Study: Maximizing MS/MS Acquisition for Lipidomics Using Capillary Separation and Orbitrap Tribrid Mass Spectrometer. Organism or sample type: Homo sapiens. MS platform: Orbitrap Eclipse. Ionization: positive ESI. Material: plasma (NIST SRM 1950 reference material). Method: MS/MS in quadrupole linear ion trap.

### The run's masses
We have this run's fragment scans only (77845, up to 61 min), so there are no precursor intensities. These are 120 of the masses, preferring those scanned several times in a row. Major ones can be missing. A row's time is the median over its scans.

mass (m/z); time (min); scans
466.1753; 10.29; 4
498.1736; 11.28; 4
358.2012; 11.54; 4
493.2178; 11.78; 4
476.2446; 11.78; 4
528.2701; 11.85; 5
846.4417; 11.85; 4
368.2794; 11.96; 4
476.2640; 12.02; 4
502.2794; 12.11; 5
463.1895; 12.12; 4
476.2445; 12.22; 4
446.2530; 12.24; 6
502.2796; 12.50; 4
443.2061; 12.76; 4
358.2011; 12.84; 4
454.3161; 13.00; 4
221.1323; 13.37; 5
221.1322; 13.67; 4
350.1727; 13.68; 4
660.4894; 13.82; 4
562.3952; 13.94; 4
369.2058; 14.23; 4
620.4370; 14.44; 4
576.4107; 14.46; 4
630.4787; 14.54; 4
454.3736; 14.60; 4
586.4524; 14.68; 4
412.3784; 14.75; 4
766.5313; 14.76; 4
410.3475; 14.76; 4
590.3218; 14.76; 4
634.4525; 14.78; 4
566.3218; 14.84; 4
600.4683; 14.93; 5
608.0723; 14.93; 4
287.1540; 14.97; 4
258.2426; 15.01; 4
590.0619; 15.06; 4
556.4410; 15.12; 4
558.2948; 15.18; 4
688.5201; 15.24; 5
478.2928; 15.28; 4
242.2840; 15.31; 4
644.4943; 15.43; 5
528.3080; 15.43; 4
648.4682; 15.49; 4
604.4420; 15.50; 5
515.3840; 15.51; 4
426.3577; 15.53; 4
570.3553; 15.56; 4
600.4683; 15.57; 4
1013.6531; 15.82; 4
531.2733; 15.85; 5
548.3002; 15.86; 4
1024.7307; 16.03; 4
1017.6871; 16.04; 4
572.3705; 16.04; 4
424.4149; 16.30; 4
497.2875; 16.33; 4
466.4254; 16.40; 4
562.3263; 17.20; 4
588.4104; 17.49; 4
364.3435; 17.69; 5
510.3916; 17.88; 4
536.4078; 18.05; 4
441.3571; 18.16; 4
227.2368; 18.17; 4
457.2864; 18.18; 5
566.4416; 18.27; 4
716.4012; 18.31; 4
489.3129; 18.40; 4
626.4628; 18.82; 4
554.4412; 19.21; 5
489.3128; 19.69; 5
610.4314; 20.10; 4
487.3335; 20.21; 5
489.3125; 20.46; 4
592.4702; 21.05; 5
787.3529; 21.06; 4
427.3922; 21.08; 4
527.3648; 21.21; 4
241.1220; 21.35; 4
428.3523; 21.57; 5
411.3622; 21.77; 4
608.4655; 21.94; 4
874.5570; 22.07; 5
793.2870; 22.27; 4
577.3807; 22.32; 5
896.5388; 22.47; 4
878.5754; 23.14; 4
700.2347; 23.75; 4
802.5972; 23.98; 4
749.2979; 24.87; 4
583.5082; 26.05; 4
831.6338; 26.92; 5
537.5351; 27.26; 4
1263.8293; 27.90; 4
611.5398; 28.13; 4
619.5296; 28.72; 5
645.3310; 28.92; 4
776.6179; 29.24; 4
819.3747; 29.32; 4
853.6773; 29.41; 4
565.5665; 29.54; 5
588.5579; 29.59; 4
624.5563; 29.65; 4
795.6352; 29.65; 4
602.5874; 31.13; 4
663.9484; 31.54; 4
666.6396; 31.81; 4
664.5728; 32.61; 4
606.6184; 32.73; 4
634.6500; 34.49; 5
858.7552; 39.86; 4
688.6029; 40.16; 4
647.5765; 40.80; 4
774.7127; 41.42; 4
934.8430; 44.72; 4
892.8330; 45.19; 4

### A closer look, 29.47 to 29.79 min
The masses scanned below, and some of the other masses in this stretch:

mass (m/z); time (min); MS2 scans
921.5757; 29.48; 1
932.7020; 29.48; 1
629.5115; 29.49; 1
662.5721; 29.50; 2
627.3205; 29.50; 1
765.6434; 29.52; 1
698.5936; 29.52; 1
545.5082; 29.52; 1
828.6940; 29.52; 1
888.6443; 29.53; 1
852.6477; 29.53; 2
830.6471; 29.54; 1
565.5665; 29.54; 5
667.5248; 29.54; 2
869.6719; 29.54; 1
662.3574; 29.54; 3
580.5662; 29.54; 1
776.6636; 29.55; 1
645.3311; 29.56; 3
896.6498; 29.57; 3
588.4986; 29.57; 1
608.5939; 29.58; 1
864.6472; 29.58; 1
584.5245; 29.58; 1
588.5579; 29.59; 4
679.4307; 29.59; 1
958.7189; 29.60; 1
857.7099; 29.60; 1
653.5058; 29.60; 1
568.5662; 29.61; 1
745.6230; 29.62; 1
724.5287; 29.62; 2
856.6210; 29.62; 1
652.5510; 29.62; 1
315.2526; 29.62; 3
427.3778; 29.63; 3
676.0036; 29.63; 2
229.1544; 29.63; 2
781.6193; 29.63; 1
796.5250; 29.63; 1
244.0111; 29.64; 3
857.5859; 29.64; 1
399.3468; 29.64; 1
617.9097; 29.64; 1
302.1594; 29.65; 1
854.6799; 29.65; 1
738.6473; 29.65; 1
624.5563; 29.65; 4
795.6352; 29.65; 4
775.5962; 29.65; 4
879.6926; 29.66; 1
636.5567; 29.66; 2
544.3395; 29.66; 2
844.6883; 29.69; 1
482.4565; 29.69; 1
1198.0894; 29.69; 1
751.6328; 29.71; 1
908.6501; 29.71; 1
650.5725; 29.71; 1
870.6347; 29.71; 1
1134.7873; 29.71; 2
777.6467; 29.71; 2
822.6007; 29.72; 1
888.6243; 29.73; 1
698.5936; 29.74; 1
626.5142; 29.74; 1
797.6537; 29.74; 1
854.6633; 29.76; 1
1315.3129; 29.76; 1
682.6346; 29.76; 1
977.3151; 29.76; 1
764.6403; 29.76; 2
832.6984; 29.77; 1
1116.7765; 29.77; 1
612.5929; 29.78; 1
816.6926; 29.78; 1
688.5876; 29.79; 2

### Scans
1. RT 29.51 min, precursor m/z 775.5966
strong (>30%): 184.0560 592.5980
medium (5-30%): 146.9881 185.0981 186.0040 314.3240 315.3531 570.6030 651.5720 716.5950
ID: Composition C42H84N2O8P+; not identified further.

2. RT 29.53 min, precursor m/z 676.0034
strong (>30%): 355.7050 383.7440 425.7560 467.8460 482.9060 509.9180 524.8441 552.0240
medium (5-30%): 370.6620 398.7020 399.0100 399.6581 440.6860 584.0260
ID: Likely inorganic or metal-containing ion. Confidence 0.65.

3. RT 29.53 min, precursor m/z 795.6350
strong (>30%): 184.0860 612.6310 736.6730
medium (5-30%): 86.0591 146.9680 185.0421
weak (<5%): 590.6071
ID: Ion C44H89N2NaO6P+, likely [M+Na]+ of C44H89N2O6P; structure open. A better scan would help confirm this. Confidence 0.86.
Assigned peaks: m/z 86.0591 C4H8NO+

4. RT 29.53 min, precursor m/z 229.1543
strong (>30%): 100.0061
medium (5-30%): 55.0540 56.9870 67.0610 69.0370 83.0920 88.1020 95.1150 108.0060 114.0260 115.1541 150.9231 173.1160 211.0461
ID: Ion formula probably C11H21N2O3+. A better scan would help confirm this.

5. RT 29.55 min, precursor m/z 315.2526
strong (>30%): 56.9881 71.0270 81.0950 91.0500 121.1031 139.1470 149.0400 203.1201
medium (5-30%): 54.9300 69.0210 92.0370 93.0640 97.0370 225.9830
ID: Ion formula probably C18H35O4+. Some main peaks are unassigned, so the spectrum may be mixed.

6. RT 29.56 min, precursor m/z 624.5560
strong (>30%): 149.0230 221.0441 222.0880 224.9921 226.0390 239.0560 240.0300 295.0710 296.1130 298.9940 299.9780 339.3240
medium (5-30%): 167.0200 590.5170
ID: Composition C38H74NO5+; not identified further. A better scan would help confirm this.

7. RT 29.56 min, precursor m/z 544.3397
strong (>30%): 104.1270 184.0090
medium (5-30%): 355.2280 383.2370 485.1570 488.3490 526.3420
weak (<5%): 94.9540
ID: Ion formula probably C28H51NO7P+. A better scan would help confirm this.

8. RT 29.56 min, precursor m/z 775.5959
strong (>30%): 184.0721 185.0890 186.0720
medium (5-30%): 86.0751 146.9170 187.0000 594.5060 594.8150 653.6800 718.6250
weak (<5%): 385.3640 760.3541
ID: Ion C42H84N2O8P+, likely [M+H]+ of C42H83N2O8P; structure open. Confidence 0.79. Class: Glycerophospholipids.
Assigned peaks: m/z 594.5060 C36H68NO5+; m/z 187.0000 C3H8O7P+; m/z 184.0721 C5H15NO4P+

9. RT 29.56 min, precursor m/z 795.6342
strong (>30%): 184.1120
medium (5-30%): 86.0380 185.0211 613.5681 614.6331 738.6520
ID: Ion C44H89N2NaO6P+, likely [M+Na]+ of C44H89N2O6P; structure open. A better scan would help confirm this. Confidence 0.88.
Assigned peaks: m/z 184.1120 C13H14N+

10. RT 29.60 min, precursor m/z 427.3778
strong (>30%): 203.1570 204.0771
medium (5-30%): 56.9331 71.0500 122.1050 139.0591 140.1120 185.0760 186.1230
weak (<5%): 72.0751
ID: Composition C26H51O4+; not identified further. A better scan would help confirm this. Some main peaks are unassigned, so the spectrum may be mixed.

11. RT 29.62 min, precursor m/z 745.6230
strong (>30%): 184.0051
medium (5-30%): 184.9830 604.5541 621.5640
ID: Ion formula probably C42H86N2O6P+. A better scan would help confirm this.

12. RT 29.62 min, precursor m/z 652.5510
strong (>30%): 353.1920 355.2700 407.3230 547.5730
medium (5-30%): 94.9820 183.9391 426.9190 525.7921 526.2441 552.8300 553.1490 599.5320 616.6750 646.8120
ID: Ion formula probably C39H74NO6+.

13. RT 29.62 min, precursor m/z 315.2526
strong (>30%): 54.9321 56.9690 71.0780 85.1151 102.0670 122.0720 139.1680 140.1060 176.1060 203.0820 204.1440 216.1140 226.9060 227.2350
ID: Composition C18H35O4+; not identified further. A better scan would help confirm this. Some main peaks are unassigned, so the spectrum may be mixed.

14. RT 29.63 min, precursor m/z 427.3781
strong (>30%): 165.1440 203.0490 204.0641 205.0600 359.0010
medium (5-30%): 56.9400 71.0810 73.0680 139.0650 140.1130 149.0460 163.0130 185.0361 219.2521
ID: Composition C26H51O4+; not identified further. A better scan would help confirm this. Some main peaks are unassigned, so the spectrum may be mixed.

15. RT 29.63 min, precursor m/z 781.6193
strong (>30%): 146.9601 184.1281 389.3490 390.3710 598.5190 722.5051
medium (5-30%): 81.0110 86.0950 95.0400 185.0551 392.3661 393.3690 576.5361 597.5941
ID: A weak lead: SM 38:1;O2, C43H87N2O6P, [M+Na]+. Confidence 0.57.
Assigned peaks: m/z 393.3690 C24H50NaO2+; m/z 389.3490 C23H46N2NaO+

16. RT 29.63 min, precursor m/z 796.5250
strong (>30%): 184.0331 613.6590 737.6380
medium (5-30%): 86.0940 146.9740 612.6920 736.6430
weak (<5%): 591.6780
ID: Ion formula probably C42H80KNO8P+. Another ion of the same compound would help confirm this. Some main peaks are unassigned, so the spectrum may be mixed.

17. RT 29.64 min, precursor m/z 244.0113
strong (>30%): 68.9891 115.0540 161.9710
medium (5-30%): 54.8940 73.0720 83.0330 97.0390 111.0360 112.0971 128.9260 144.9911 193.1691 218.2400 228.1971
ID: No formula scored well. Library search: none.

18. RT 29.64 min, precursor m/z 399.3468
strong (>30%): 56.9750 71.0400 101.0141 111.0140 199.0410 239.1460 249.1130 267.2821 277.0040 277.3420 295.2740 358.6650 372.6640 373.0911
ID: Ion formula probably C24H47O4+. Some main peaks are unassigned, so the spectrum may be mixed.

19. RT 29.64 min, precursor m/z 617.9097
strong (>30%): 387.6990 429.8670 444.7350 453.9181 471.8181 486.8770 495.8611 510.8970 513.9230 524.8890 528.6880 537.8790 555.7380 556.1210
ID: Likely inorganic or metal-containing ion. Confidence 0.65.

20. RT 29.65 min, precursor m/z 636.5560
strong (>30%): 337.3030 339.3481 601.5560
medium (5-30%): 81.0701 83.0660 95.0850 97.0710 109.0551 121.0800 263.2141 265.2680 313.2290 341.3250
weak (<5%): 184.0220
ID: Ion formula probably C39H74NO5+. Some main peaks are unassigned, so the spectrum may be mixed.

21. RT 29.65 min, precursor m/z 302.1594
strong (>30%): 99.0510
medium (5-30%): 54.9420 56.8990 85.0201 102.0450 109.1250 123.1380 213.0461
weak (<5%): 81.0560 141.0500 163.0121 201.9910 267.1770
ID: Ion formula probably C14H24NO6+. A better scan would help confirm this. Some main peaks are unassigned, so the spectrum may be mixed.

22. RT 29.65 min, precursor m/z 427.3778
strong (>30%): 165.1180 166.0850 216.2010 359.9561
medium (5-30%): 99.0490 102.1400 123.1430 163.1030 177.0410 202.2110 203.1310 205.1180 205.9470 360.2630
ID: Composition C26H51O4+; not identified further. A better scan would help confirm this. Some main peaks are unassigned, so the spectrum may be mixed.

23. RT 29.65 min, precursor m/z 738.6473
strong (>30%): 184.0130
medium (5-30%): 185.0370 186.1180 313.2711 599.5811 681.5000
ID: Formula candidates: C45H85N3NaO3+ 0.22. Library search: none.

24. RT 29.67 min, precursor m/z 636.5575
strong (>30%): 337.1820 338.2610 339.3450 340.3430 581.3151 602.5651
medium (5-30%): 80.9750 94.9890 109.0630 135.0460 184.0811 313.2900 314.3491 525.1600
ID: Ion formula probably C39H74NO5+. A better scan would help confirm this. Some main peaks are unassigned, so the spectrum may be mixed.

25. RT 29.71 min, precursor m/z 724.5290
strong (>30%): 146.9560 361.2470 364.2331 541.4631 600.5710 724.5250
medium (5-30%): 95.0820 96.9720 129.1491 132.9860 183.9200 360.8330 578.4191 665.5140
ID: Ion formula probably C41H75NO7P+. A better scan would help confirm this.

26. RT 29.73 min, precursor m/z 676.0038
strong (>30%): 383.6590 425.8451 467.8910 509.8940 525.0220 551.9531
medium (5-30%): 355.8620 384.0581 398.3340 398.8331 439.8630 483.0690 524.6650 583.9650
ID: Likely inorganic or metal-containing ion. Confidence 0.65.

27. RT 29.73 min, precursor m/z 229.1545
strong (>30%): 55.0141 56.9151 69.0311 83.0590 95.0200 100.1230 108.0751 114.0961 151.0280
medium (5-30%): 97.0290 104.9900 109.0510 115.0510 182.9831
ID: Ion formula probably C11H21N2O3+. A better scan would help confirm this.

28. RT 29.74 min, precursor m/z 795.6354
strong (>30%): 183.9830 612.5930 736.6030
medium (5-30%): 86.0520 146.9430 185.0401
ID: Ion formula probably C44H89N2NaO6P+. A better scan would help confirm this.

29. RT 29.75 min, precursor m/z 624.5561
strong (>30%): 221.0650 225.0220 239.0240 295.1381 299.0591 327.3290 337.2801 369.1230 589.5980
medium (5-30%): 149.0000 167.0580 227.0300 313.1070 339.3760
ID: Ion formula probably C38H74NO5+. Some main peaks are unassigned, so the spectrum may be mixed.

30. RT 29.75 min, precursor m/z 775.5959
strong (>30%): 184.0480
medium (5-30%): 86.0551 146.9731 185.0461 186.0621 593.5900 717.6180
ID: [M+NH4]+ of PC 34:2, C42H80NO8P. Confidence 0.95.
Assigned peaks: m/z 186.0621 C7H10N2O4+•

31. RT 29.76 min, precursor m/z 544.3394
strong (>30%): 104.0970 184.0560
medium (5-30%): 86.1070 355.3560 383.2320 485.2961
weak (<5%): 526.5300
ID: Ion formula probably C28H51NO7P+.

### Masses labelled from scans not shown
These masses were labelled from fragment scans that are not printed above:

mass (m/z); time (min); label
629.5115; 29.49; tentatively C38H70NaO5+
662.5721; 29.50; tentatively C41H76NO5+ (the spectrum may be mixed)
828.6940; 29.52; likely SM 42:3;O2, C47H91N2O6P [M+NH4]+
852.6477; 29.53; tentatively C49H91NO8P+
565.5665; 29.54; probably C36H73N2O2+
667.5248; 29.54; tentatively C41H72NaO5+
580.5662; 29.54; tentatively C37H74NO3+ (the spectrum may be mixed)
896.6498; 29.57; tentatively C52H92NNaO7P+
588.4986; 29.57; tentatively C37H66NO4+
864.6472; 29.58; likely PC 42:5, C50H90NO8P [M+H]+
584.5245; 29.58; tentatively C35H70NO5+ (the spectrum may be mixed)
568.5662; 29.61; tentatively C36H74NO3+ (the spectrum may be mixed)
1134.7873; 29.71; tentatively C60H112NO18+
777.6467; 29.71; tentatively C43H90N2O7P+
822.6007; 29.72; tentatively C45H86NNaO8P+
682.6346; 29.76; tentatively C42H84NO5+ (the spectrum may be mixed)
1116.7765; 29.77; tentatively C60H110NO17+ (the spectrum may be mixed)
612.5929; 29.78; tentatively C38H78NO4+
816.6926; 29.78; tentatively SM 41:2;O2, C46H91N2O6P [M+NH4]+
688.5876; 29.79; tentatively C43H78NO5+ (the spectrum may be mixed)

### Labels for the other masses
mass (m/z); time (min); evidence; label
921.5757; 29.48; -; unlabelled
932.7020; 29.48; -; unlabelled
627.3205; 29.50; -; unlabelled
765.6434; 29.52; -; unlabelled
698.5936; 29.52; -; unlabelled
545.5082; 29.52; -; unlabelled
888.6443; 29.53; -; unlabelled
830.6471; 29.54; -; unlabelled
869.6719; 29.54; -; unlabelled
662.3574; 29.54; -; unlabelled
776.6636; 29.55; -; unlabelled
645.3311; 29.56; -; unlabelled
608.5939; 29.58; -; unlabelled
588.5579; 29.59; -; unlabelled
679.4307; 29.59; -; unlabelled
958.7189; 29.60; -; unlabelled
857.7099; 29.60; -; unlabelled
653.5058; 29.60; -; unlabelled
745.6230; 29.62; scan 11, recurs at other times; tentatively C42H86N2O6P+ (perhaps background, or a peak's tail)
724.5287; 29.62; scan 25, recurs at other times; tentatively C41H75NO7P+ (perhaps background, or a peak's tail)
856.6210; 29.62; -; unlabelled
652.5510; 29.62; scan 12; tentatively C39H74NO6+
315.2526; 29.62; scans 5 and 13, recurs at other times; tentatively C18H35O4+ (the spectrum may be mixed) (perhaps background, or a peak's tail)
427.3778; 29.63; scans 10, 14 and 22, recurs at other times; probably C26H51O4+ (the spectrum may be mixed) (perhaps background, or a peak's tail)
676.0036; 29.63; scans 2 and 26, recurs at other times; probably an inorganic or metal-containing ion (perhaps background, or a peak's tail)
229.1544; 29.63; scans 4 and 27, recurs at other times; tentatively C11H21N2O3+ (perhaps background, or a peak's tail)
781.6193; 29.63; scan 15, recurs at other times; tentatively SM 38:1;O2, C43H87N2O6P [M+Na]+ (perhaps background, or a peak's tail)
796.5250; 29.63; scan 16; tentatively C42H80KNO8P+ (the spectrum may be mixed)
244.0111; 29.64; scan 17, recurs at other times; unlabelled (perhaps background, or a peak's tail)
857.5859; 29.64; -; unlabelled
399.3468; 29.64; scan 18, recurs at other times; tentatively C24H47O4+ (the spectrum may be mixed) (perhaps background, or a peak's tail)
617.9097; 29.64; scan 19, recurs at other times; probably an inorganic or metal-containing ion (perhaps background, or a peak's tail)
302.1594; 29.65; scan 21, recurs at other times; tentatively C14H24NO6+ (the spectrum may be mixed) (perhaps background, or a peak's tail)
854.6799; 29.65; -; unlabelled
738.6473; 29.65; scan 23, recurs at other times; unlabelled (perhaps background, or a peak's tail)
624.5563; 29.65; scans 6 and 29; probably C38H74NO5+
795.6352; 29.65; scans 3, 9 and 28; probably C44H89N2O6P [M+Na]+
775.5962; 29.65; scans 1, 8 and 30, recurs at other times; PC 34:2, C42H80NO8P [M+NH4]+ (perhaps background, or a peak's tail)
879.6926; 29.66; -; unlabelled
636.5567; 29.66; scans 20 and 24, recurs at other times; tentatively C39H74NO5+ (the spectrum may be mixed) (perhaps background, or a peak's tail)
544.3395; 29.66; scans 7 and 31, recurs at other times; tentatively C28H51NO7P+ (perhaps background, or a peak's tail)
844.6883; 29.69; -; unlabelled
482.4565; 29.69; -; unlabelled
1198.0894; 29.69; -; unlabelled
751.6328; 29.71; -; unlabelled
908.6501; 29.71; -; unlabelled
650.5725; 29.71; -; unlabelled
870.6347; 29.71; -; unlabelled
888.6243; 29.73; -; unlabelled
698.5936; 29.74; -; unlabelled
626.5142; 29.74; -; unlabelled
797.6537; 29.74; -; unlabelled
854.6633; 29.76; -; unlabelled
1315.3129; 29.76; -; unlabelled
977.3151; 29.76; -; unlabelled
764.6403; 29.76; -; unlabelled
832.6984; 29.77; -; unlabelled